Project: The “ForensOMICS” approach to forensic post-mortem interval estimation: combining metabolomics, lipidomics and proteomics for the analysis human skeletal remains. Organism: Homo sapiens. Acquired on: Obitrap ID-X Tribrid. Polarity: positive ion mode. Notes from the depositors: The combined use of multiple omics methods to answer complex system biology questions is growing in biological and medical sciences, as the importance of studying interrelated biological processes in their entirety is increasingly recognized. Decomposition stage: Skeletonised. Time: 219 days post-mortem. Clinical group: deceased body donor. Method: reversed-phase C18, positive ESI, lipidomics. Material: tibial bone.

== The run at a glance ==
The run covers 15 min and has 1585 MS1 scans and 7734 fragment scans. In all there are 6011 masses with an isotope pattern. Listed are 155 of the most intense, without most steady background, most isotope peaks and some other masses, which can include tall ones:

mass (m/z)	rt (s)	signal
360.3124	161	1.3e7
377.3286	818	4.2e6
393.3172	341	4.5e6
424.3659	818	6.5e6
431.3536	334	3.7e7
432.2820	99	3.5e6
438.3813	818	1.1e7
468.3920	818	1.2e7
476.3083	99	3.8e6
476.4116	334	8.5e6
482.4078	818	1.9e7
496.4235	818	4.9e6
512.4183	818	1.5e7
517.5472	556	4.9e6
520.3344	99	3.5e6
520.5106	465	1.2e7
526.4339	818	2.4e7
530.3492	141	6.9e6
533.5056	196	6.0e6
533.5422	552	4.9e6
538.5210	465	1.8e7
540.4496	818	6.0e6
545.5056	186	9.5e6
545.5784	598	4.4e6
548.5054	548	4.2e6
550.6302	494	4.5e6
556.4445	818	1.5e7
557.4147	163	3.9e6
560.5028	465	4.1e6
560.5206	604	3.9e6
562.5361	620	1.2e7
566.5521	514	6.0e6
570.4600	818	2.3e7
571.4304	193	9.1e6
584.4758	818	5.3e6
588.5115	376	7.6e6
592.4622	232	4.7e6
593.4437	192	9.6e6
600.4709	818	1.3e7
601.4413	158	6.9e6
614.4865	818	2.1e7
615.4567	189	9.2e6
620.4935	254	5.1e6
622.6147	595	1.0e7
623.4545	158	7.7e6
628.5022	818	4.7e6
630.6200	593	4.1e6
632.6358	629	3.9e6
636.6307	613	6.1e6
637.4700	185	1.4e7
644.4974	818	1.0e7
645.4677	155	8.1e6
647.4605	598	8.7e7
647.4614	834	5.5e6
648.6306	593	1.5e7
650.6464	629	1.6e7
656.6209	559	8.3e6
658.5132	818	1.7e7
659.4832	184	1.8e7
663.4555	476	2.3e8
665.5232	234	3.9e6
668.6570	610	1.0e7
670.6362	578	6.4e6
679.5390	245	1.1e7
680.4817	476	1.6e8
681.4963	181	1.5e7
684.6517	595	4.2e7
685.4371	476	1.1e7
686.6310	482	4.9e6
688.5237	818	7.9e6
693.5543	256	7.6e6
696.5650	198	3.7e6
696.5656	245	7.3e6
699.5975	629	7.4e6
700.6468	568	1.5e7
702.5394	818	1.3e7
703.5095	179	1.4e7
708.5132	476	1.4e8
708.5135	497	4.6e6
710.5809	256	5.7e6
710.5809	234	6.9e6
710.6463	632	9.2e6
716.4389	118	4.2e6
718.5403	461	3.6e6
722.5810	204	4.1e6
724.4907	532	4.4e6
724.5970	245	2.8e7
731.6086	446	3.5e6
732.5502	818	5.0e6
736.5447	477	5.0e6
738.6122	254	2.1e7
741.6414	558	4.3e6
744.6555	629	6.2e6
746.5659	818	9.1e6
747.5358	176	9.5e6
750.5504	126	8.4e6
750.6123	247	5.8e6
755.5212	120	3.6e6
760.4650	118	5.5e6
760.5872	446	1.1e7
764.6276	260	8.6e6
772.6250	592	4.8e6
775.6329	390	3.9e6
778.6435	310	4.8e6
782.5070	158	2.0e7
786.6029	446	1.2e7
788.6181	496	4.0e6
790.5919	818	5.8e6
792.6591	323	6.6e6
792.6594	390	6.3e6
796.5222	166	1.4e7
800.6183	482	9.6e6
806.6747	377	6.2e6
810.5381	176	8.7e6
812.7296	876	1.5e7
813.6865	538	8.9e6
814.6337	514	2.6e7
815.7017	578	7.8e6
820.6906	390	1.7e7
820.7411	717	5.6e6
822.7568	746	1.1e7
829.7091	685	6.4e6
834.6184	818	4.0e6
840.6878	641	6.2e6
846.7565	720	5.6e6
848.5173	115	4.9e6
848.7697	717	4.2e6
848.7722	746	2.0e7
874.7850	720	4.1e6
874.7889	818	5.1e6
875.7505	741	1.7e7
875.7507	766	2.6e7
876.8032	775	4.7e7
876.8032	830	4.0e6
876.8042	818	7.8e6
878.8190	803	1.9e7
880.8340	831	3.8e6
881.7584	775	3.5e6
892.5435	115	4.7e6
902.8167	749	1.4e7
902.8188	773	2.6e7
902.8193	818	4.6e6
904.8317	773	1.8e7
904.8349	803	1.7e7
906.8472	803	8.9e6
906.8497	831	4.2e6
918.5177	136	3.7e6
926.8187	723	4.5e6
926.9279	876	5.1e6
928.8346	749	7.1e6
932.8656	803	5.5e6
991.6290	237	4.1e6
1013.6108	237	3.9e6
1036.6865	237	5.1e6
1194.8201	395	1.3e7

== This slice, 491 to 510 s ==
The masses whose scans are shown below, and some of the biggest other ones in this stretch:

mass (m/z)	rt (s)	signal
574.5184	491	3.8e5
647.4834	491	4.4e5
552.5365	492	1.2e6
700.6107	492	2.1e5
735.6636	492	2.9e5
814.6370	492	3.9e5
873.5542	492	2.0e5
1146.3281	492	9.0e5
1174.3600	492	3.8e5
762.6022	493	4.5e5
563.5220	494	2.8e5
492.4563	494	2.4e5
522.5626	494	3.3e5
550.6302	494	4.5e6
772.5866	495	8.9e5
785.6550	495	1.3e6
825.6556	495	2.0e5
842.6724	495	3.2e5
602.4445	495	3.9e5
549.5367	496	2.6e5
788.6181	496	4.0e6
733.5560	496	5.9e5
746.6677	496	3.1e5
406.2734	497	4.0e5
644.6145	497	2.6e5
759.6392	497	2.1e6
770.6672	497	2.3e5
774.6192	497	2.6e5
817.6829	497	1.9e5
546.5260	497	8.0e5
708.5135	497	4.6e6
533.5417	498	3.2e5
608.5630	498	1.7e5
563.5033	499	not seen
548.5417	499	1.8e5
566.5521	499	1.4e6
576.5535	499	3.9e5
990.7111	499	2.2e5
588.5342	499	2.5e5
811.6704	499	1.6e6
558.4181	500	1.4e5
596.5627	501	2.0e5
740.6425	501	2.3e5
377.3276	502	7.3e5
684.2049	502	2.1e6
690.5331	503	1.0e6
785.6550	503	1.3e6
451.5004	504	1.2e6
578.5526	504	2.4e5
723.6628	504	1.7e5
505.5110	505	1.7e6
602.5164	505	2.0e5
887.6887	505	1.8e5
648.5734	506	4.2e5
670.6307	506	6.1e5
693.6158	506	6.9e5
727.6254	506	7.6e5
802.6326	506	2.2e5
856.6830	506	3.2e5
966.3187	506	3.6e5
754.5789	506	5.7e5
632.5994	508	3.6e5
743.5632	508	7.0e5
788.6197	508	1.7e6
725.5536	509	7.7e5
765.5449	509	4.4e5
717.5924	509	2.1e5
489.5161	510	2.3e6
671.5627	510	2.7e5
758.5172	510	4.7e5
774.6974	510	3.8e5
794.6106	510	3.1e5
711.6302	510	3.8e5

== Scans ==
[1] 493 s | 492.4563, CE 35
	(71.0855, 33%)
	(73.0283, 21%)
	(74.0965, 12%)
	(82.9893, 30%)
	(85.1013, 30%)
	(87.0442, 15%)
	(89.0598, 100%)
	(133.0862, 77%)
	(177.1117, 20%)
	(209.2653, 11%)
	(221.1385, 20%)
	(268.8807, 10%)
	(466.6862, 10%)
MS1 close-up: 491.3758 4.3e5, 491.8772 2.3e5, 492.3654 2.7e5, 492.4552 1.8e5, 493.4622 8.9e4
Fragments with one fitting formula: 89.0598 C4H9O2+, 87.0442 C4H7O2+, 85.1013 C6H13+, 74.0965 C4H12N+, 73.0283 C3H5O2+, 71.0855 C5H11+. The spectrum may be mixed.

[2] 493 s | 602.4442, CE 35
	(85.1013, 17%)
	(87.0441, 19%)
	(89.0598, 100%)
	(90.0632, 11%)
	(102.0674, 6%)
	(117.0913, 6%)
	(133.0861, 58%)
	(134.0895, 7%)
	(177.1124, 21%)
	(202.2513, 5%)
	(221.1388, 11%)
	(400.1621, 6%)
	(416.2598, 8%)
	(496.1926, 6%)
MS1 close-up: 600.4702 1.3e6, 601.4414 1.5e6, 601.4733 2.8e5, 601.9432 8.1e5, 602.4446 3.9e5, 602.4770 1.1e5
Fragments with one fitting formula: 117.0913 C6H13O2+, 89.0598 C4H9O2+, 87.0441 C4H7O2+, 85.1013 C6H13+. The spectrum may be mixed.

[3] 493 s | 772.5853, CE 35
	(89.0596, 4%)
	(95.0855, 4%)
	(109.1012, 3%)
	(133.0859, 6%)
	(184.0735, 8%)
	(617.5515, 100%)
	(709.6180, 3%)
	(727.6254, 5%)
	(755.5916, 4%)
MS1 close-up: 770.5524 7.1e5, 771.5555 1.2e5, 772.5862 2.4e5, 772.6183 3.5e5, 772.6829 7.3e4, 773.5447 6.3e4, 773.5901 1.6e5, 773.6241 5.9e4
Composition C43H83NO8P+; not identified further. Likely class: Glycerophospholipids.
Peak formulas, by exact mass: 617.5515 C40H73O4+ (loss of C3H10NO4P); 184.0735 C5H15NO4P+; 95.0855 C7H11+

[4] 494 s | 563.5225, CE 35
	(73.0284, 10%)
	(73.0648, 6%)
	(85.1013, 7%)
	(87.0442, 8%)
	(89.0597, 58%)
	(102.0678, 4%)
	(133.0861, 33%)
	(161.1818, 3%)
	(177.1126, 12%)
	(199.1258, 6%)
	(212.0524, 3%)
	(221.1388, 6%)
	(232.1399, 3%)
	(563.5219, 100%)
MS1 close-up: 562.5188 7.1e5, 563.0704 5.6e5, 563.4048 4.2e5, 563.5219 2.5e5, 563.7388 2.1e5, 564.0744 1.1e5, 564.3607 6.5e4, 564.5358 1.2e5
Fragments with one fitting formula: 89.0597 C4H9O2+, 87.0442 C4H7O2+, 85.1013 C6H13+, 73.0648 C4H9O+, 73.0284 C3H5O2+. The spectrum may be mixed.

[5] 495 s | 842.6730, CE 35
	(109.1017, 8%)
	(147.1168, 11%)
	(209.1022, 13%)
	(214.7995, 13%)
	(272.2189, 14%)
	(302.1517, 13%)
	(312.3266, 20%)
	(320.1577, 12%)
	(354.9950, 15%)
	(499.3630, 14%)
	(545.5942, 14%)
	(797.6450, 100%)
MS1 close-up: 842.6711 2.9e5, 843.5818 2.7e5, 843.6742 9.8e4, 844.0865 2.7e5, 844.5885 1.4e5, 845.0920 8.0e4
Fragments with one fitting formula: 147.1168 C11H15+, 109.1017 C8H13+.

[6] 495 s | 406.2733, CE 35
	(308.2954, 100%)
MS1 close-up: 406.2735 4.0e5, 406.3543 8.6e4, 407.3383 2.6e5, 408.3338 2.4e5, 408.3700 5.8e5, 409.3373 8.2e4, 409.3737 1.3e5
Ion C20H41NO5P+, likely [M+H]+ of C20H40NO5P; structure open. This scan alone may not settle the call.
Peak formulas, by exact mass: 308.2954 C20H38NO+ (loss of H3PO4)

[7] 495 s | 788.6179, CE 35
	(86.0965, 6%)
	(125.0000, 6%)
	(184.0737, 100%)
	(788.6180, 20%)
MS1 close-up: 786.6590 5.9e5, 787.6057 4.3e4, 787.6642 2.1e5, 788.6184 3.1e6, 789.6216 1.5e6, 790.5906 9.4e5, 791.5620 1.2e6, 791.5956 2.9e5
Lipid PC 36:1 (C44H86NO8P, [M+H]+); chains and positions are not fixed.
Peak formulas, by exact mass: 788.6180 C44H87NO8P+ precursor; 184.0737 C5H15NO4P+; 125.0000 C2H6O4P+; 86.0965 C5H12N+

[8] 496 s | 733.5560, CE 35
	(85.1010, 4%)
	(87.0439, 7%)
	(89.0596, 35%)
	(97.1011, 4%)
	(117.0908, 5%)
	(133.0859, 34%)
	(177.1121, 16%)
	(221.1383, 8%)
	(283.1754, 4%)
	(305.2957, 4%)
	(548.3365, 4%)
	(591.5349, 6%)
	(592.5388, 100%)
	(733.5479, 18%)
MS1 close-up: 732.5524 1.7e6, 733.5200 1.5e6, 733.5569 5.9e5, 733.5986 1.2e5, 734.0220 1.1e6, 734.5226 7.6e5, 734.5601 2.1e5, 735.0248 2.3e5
Best ion formula, uncertain: C40H79NO8P+. What was isolated is the M+1 isotope of that ion. The spectrum may be mixed.

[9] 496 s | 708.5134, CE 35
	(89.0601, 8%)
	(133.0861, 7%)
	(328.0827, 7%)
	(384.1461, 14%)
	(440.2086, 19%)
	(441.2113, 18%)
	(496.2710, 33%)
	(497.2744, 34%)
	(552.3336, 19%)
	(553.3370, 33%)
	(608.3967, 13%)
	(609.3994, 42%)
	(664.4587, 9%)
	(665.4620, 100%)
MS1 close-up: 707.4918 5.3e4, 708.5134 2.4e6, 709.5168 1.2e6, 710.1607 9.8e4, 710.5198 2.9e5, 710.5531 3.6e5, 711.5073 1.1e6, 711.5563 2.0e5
Fragments with one fitting formula: 89.0601 C4H9O2+.

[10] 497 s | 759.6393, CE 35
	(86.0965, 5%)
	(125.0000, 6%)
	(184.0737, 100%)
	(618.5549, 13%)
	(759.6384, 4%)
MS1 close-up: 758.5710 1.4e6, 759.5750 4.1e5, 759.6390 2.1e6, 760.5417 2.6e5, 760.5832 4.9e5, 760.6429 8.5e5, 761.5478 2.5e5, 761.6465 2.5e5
sphingomyelin; SM 38:1;O2; C43H87N2O6P; [M+H]+. Only the total of carbons and double bonds is known.
Peak formulas, by exact mass: 759.6384 C43H88N2O6P+ precursor; 184.0737 C5H15NO4P+; 125.0000 C2H6O4P+; 86.0965 C5H12N+

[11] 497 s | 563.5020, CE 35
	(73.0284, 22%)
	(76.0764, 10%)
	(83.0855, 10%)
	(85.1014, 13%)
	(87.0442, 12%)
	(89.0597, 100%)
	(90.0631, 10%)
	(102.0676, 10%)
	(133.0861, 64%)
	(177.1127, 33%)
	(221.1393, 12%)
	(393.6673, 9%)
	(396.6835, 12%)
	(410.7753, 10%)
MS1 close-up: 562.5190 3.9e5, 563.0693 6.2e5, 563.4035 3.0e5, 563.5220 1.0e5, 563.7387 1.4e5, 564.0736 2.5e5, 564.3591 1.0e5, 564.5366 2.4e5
Best ion formula, uncertain: C36H67O4+.
Peak formulas, by exact mass: 87.0442 C4H7O2+; 85.1014 C6H13+; 83.0855 C6H11+; 73.0284 C3H5O2+

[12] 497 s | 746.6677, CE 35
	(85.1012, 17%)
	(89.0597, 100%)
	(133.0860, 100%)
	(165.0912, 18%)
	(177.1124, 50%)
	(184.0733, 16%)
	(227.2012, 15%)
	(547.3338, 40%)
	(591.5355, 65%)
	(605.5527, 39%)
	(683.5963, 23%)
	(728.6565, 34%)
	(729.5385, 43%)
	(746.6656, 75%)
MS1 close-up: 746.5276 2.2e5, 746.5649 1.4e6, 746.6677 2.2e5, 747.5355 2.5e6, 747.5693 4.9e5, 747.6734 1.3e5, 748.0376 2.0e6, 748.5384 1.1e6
Mass differences fit H2O to 728.6565. Fragments with one fitting formula: 89.0597 C4H9O2+, 85.1012 C6H13+. The spectrum may be mixed.

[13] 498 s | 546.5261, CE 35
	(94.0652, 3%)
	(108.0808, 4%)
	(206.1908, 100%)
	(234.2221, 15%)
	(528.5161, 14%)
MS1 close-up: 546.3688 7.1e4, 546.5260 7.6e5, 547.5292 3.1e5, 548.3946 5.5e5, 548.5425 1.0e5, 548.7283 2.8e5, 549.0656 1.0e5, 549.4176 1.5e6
Composition C36H68NO2+; not identified further. Likely class: Fatty Acyls.
Peak formulas, by exact mass: 528.5161 C36H66NO+ (loss of H2O); 234.2221 C16H28N+; 206.1908 C14H24N+; 108.0808 C7H10N+

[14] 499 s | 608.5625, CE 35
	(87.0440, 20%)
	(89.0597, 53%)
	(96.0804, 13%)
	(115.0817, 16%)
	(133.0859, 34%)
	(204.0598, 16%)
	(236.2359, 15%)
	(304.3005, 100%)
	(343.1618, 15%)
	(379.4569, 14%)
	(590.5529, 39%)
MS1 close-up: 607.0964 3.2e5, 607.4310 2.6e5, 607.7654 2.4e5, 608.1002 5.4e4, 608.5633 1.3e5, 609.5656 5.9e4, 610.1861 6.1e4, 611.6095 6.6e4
Best ion formula, uncertain: C38H74NO4+.
Peak formulas, by exact mass: 590.5529 C38H72NO3+ (loss of H2O); 304.3005 C21H38N+; 96.0804 C6H10N+; 87.0440 C4H7O2+

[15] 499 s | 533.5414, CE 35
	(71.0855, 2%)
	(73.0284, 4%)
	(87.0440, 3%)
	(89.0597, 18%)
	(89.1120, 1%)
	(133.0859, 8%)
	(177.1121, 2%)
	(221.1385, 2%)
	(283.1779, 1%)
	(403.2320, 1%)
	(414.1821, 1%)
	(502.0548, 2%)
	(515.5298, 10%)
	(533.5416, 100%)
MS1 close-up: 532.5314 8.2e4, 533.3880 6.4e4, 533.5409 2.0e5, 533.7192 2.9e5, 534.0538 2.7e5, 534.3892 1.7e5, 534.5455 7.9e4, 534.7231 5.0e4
Mass differences fit H2O to 515.5298. Fragments with one fitting formula: 89.0597 C4H9O2+, 87.0440 C4H7O2+, 73.0284 C3H5O2+, 71.0855 C5H11+. The spectrum may be mixed.

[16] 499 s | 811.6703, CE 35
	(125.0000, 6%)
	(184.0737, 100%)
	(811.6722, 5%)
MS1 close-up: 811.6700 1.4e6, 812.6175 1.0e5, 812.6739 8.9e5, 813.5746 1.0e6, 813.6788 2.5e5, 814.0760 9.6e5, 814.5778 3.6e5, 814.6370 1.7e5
Ion C47H92N2O6P+, likely [M+H]+ of C47H91N2O6P; structure open.
Peak formulas, by exact mass: 811.6722 C47H92N2O6P+ precursor; 184.0737 C5H15NO4P+; 125.0000 C2H6O4P+

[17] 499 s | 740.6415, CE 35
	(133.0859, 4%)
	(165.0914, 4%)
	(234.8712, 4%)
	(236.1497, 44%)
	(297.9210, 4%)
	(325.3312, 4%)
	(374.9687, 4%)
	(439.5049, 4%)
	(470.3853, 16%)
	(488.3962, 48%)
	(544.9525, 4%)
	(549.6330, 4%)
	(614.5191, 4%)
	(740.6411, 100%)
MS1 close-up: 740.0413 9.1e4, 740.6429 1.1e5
DGTS or DGTA betaine lipid; DGTS 34:0; C44H85NO7; [M+H]+.
Peak formulas, by exact mass: 740.6411 C44H86NO7+ precursor; 549.6330 C39H81+ (loss of C5H5NO7); 488.3962 C27H54NO6+; 470.3853 C27H52NO5+; 236.1497 C10H22NO5+; 165.0914 C10H13O2+

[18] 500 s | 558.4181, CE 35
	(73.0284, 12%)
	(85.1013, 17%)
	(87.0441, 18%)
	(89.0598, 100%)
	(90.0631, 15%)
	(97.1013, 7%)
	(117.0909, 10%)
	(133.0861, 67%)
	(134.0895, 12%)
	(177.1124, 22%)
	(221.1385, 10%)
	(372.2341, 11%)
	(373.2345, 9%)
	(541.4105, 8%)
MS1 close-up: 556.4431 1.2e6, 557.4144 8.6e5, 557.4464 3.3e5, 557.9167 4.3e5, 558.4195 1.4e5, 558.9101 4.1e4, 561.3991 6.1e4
Fragments with one fitting formula: 117.0909 C6H13O2+, 97.1013 C7H13+, 89.0598 C4H9O2+, 87.0441 C4H7O2+, 85.1013 C6H13+, 73.0284 C3H5O2+. The spectrum may be mixed.

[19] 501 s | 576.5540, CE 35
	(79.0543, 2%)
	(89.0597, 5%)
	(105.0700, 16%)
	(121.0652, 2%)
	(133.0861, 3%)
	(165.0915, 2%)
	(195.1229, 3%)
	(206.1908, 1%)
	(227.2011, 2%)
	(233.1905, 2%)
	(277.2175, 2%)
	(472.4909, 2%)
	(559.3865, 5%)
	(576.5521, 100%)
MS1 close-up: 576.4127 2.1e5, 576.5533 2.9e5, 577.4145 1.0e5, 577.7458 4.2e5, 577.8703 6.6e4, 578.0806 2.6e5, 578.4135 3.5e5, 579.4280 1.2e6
Fragments with one fitting formula: 165.0915 C10H13O2+, 121.0652 C8H9O+, 105.0700 C8H9+, 89.0597 C4H9O2+, 79.0543 C6H7+.

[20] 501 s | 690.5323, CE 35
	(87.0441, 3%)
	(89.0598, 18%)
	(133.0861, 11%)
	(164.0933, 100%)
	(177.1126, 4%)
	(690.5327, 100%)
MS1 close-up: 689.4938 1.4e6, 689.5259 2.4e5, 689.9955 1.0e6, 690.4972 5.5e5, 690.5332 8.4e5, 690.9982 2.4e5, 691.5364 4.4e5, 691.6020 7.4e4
Fragments with one fitting formula: 164.0933 C7H10N5+, 89.0598 C4H9O2+. The spectrum may be mixed.

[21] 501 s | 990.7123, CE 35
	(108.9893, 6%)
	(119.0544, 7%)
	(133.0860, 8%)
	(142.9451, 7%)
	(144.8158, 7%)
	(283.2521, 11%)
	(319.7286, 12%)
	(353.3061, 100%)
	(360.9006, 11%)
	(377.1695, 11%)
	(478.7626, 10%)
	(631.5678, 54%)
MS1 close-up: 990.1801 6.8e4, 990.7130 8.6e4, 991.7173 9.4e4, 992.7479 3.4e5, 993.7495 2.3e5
[M+NH4]+ of DGDG 19:1_19:1, C53H96O15 (rule-based lipid annotation).
Peak formulas, by exact mass: 631.5678 C41H75O4+; 377.1695 C16H27NO9+•; 353.3061 C22H41O3+

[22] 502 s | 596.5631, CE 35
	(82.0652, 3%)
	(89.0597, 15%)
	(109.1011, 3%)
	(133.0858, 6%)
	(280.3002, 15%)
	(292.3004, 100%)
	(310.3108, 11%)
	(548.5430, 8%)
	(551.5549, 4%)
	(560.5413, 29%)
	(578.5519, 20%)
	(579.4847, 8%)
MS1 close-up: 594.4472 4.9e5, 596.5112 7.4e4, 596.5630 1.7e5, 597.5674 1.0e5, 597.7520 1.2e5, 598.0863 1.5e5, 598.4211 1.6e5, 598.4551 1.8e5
Ion C37H74NO4+, likely [M+H]+ of C37H73NO4; structure open.
Peak formulas, by exact mass: 578.5519 C37H72NO3+ (loss of H2O); 560.5413 C37H70NO2+ (loss of 2 H2O); 310.3108 C20H40NO+; 292.3004 C20H38N+; 280.3002 C19H38N+

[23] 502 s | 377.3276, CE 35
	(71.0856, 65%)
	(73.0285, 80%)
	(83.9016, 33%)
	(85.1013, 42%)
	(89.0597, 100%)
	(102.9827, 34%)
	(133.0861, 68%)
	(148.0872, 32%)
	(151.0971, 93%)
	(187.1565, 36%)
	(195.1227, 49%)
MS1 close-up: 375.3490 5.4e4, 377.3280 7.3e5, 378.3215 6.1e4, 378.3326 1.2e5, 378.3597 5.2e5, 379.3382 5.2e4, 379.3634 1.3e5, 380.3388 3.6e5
Ion C21H45O5+, likely [M+H]+ of C21H44O5; structure open. Likely class: Organooxygen compounds.
Peak formulas, by exact mass: 195.1227 C8H19O5+ (loss of C13H26); 151.0971 C6H15O4+; 85.1013 C6H13+; 73.0285 C3H5O2+; 71.0856 C5H11+

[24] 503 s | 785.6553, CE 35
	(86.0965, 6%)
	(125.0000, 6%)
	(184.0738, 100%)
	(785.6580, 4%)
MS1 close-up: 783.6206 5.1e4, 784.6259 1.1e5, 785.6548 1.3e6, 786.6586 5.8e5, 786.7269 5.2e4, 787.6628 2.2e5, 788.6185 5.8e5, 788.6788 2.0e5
Lipid SM 40:2;O2 (C45H89N2O6P, [M+H]+); chains and positions are not fixed.
Peak formulas, by exact mass: 785.6580 C45H90N2O6P+ precursor; 184.0738 C5H15NO4P+; 125.0000 C2H6O4P+; 86.0965 C5H12N+

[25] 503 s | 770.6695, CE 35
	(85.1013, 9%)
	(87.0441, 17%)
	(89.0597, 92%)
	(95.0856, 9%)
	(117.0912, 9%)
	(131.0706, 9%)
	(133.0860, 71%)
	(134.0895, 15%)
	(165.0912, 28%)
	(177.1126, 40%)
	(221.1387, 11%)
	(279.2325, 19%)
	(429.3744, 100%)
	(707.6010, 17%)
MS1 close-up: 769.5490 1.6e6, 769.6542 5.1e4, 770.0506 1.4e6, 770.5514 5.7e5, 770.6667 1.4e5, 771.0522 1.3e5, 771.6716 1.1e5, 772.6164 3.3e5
Best ion formula, uncertain: C49H88NO5+. This ion alone may not settle the call. The spectrum may be mixed.
Peak formulas, by exact mass: 429.3744 C29H49O2+; 279.2325 C18H31O2+; 165.0912 C10H13O2+; 131.0706 C6H11O3+; 117.0912 C6H13O2+; 95.0856 C7H11+; 87.0441 C4H7O2+; 85.1013 C6H13+

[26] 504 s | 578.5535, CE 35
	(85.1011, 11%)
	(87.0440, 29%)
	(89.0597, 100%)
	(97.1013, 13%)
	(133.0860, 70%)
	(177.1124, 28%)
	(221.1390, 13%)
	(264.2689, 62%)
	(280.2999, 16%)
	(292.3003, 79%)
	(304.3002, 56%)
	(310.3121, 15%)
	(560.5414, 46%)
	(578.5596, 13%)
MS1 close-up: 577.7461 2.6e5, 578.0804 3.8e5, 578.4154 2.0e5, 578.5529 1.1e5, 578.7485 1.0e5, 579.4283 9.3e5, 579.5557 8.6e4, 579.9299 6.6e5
Ion C37H72NO3+, likely [M+H]+ of C37H71NO3; structure open.
Peak formulas, by exact mass: 560.5414 C37H70NO2+ (loss of H2O); 304.3002 C21H38N+; 292.3003 C20H38N+; 280.2999 C19H38N+; 264.2689 C18H34N+; 97.1013 C7H13+; 87.0440 C4H7O2+; 85.1011 C6H13+

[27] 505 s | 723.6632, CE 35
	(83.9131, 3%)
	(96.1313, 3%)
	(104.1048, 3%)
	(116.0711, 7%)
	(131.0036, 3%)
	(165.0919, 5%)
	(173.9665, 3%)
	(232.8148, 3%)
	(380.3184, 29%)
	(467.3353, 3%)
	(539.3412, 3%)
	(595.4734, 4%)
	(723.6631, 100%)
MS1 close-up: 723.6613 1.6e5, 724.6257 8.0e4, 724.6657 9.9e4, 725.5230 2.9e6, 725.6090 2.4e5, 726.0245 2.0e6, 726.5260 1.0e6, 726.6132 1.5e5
Fragments with one fitting formula: 116.0711 C5H10NO2+. Candidate ion formulas, none certain: C44H87N2O5+ 0.09.

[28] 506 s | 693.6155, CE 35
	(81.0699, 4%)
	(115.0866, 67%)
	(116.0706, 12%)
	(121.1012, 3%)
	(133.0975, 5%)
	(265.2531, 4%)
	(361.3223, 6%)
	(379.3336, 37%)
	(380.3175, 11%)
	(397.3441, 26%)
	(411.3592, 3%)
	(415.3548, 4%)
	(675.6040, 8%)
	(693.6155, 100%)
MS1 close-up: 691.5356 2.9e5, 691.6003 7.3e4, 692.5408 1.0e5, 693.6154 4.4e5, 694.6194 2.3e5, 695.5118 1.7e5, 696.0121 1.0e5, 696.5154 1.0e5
Ion C42H81N2O5+, likely [M+H]+ of C42H80N2O5; structure open.
Chance of each structure for C42H80N2O5 [M+H]+: 0.24 CCCCCCCCCCCCCCCC(CC(=O)NC(CCCN)C(=O)O)OC(=O)CCCCCCCCCC1CC1CCCCCC; 0.03 CCCCCCCCCC=CCCCCCCCC(=O)OC(CCCCCCCCC)CCCCCCCC(=O)NC(CCCN)C(=O)O; 0.03 CCCCCCCCC=CCCCCCCCCC(=O)OC(CCCCCCCCCCCCCCC)CC(=O)NC(CCCN)C(=O)O (in silico); 0.70 not listed
Peak formulas, by exact mass: 693.6155 C42H81N2O5+ precursor; 675.6040 C42H79N2O4+ (loss of H2O); 415.3548 C23H47N2O4+; 411.3592 C24H47N2O3+; 397.3441 C23H45N2O3+; 380.3175 C23H42NO3+; 379.3336 C23H43N2O2+; 361.3223 C23H41N2O+; 265.2531 C18H33O+; 121.1012 C9H13+; 116.0706 C5H10NO2+; 115.0866 C5H11N2O+; 81.0699 C6H9+

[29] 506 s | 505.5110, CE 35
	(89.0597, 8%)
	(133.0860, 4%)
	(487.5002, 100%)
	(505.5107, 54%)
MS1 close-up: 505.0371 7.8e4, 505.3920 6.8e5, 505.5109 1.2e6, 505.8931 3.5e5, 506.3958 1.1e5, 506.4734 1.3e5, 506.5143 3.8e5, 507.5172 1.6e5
Mass differences fit H2O to 487.5002. Candidate ion formulas, none certain: C33H65N2O+ 0.63. The first would be C33H64N2O as [M+H]+.

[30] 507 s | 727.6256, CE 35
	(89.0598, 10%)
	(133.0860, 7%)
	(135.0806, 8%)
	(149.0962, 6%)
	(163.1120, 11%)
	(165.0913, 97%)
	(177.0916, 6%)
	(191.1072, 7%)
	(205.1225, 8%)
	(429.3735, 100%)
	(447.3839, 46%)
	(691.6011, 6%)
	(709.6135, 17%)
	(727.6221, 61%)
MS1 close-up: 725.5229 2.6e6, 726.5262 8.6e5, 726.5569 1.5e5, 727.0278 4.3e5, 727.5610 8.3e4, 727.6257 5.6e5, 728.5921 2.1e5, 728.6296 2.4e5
Precursor ion composition C47H83O5+; no structure assigned.
Peak formulas, by exact mass: 727.6221 C47H83O5+ precursor; 709.6135 C47H81O4+ (loss of H2O); 691.6011 C47H79O3+ (loss of 2 H2O); 447.3839 C29H51O3+; 429.3735 C29H49O2+; 205.1225 C13H17O2+; 191.1072 C12H15O2+; 177.0916 C11H13O2+; 165.0913 C10H13O2+; 163.1120 C11H15O+; 149.0962 C10H13O+; 135.0806 C9H11O+

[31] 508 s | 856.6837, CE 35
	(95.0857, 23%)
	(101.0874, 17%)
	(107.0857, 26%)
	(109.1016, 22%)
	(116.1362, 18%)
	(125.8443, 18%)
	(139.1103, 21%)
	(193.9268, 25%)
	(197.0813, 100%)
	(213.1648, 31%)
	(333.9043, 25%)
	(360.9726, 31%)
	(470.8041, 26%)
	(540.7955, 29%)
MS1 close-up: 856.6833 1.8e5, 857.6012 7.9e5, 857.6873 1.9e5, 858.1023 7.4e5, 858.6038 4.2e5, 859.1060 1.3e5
Fragments with one fitting formula: 109.1016 C8H13+, 107.0857 C8H11+, 95.0857 C7H11+.

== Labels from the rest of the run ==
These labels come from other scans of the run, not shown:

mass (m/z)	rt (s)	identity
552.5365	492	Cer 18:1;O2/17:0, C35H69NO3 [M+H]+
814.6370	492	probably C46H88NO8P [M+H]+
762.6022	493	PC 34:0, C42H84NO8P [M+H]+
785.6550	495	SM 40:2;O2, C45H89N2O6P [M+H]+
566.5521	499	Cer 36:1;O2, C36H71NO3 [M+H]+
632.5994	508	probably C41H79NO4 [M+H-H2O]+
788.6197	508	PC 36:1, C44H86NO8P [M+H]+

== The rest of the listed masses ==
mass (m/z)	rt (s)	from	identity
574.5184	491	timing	probably [M+Na]+ of the molecule that gives 552.5365 (Cer 18:1;O2/17:0)
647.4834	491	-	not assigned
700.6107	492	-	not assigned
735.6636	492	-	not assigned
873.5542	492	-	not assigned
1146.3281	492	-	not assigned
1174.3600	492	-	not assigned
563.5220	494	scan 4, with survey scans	probably an isotope peak of 562.5187
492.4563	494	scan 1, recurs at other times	not assigned (perhaps background, or a peak's tail)
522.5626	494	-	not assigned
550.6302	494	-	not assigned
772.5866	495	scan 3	C43H83NO8P+
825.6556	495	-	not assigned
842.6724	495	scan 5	not assigned
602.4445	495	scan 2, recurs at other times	not assigned (perhaps background, or a peak's tail)
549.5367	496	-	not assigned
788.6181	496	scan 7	PC 36:1, C44H86NO8P [M+H]+
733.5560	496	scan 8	perhaps an isotope peak of C40H79NO8P+
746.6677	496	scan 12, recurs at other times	not assigned (perhaps background, or a peak's tail)
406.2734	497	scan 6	probably C20H40NO5P [M+H]+
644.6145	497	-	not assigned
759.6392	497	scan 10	SM 38:1;O2, C43H87N2O6P [M+H]+
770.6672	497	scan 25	tentatively C49H88NO5+ (the spectrum may be mixed)
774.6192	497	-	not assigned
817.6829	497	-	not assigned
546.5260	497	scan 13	C36H68NO2+
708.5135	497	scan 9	not assigned
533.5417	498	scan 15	not assigned
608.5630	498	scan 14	tentatively C38H74NO4+
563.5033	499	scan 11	tentatively C36H67O4+ (not in the survey scan, so doubtful)
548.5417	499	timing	probably [M+H-H2O]+ of the molecule that gives 566.5521 (Cer 36:1;O2)
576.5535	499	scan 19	not assigned
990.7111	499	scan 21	DGDG 19:1_19:1, C53H96O15 [M+NH4]+
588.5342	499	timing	probably [M+Na]+ of the molecule that gives 566.5521 (Cer 36:1;O2)
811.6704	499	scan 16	probably C47H91N2O6P [M+H]+
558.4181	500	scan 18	not assigned
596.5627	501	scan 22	probably C37H73NO4 [M+H]+
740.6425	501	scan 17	DGTS 34:0, C44H85NO7 [M+H]+
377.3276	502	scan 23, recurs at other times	probably C21H44O5 [M+H]+ (perhaps background, or a peak's tail)
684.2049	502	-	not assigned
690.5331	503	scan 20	not assigned
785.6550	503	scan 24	SM 40:2;O2, C45H89N2O6P [M+H]+
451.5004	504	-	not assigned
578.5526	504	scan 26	probably C37H71NO3 [M+H]+
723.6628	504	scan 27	not assigned
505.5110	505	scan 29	not assigned
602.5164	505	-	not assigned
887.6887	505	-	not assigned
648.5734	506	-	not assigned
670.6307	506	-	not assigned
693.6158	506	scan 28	probably C42H80N2O5 [M+H]+
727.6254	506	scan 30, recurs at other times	C47H83O5+ (perhaps background, or a peak's tail)
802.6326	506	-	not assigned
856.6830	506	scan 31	not assigned
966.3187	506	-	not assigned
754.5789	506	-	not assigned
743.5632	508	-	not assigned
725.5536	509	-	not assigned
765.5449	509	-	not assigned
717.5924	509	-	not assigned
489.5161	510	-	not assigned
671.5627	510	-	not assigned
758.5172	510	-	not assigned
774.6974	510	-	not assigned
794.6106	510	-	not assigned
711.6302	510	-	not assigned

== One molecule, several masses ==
- At 492 s, 2 masses probably come from one molecule, Cer 18:1;O2/17:0 (C35H69NO3): 552.5365 [M+H]+ and 574.5184 [M+Na]+.
- At 499 s, 3 masses probably come from one molecule, Cer 36:1;O2 (C36H71NO3): 566.5521 [M+H]+, 588.5342 [M+Na]+ and 548.5417 [M+H-H2O]+.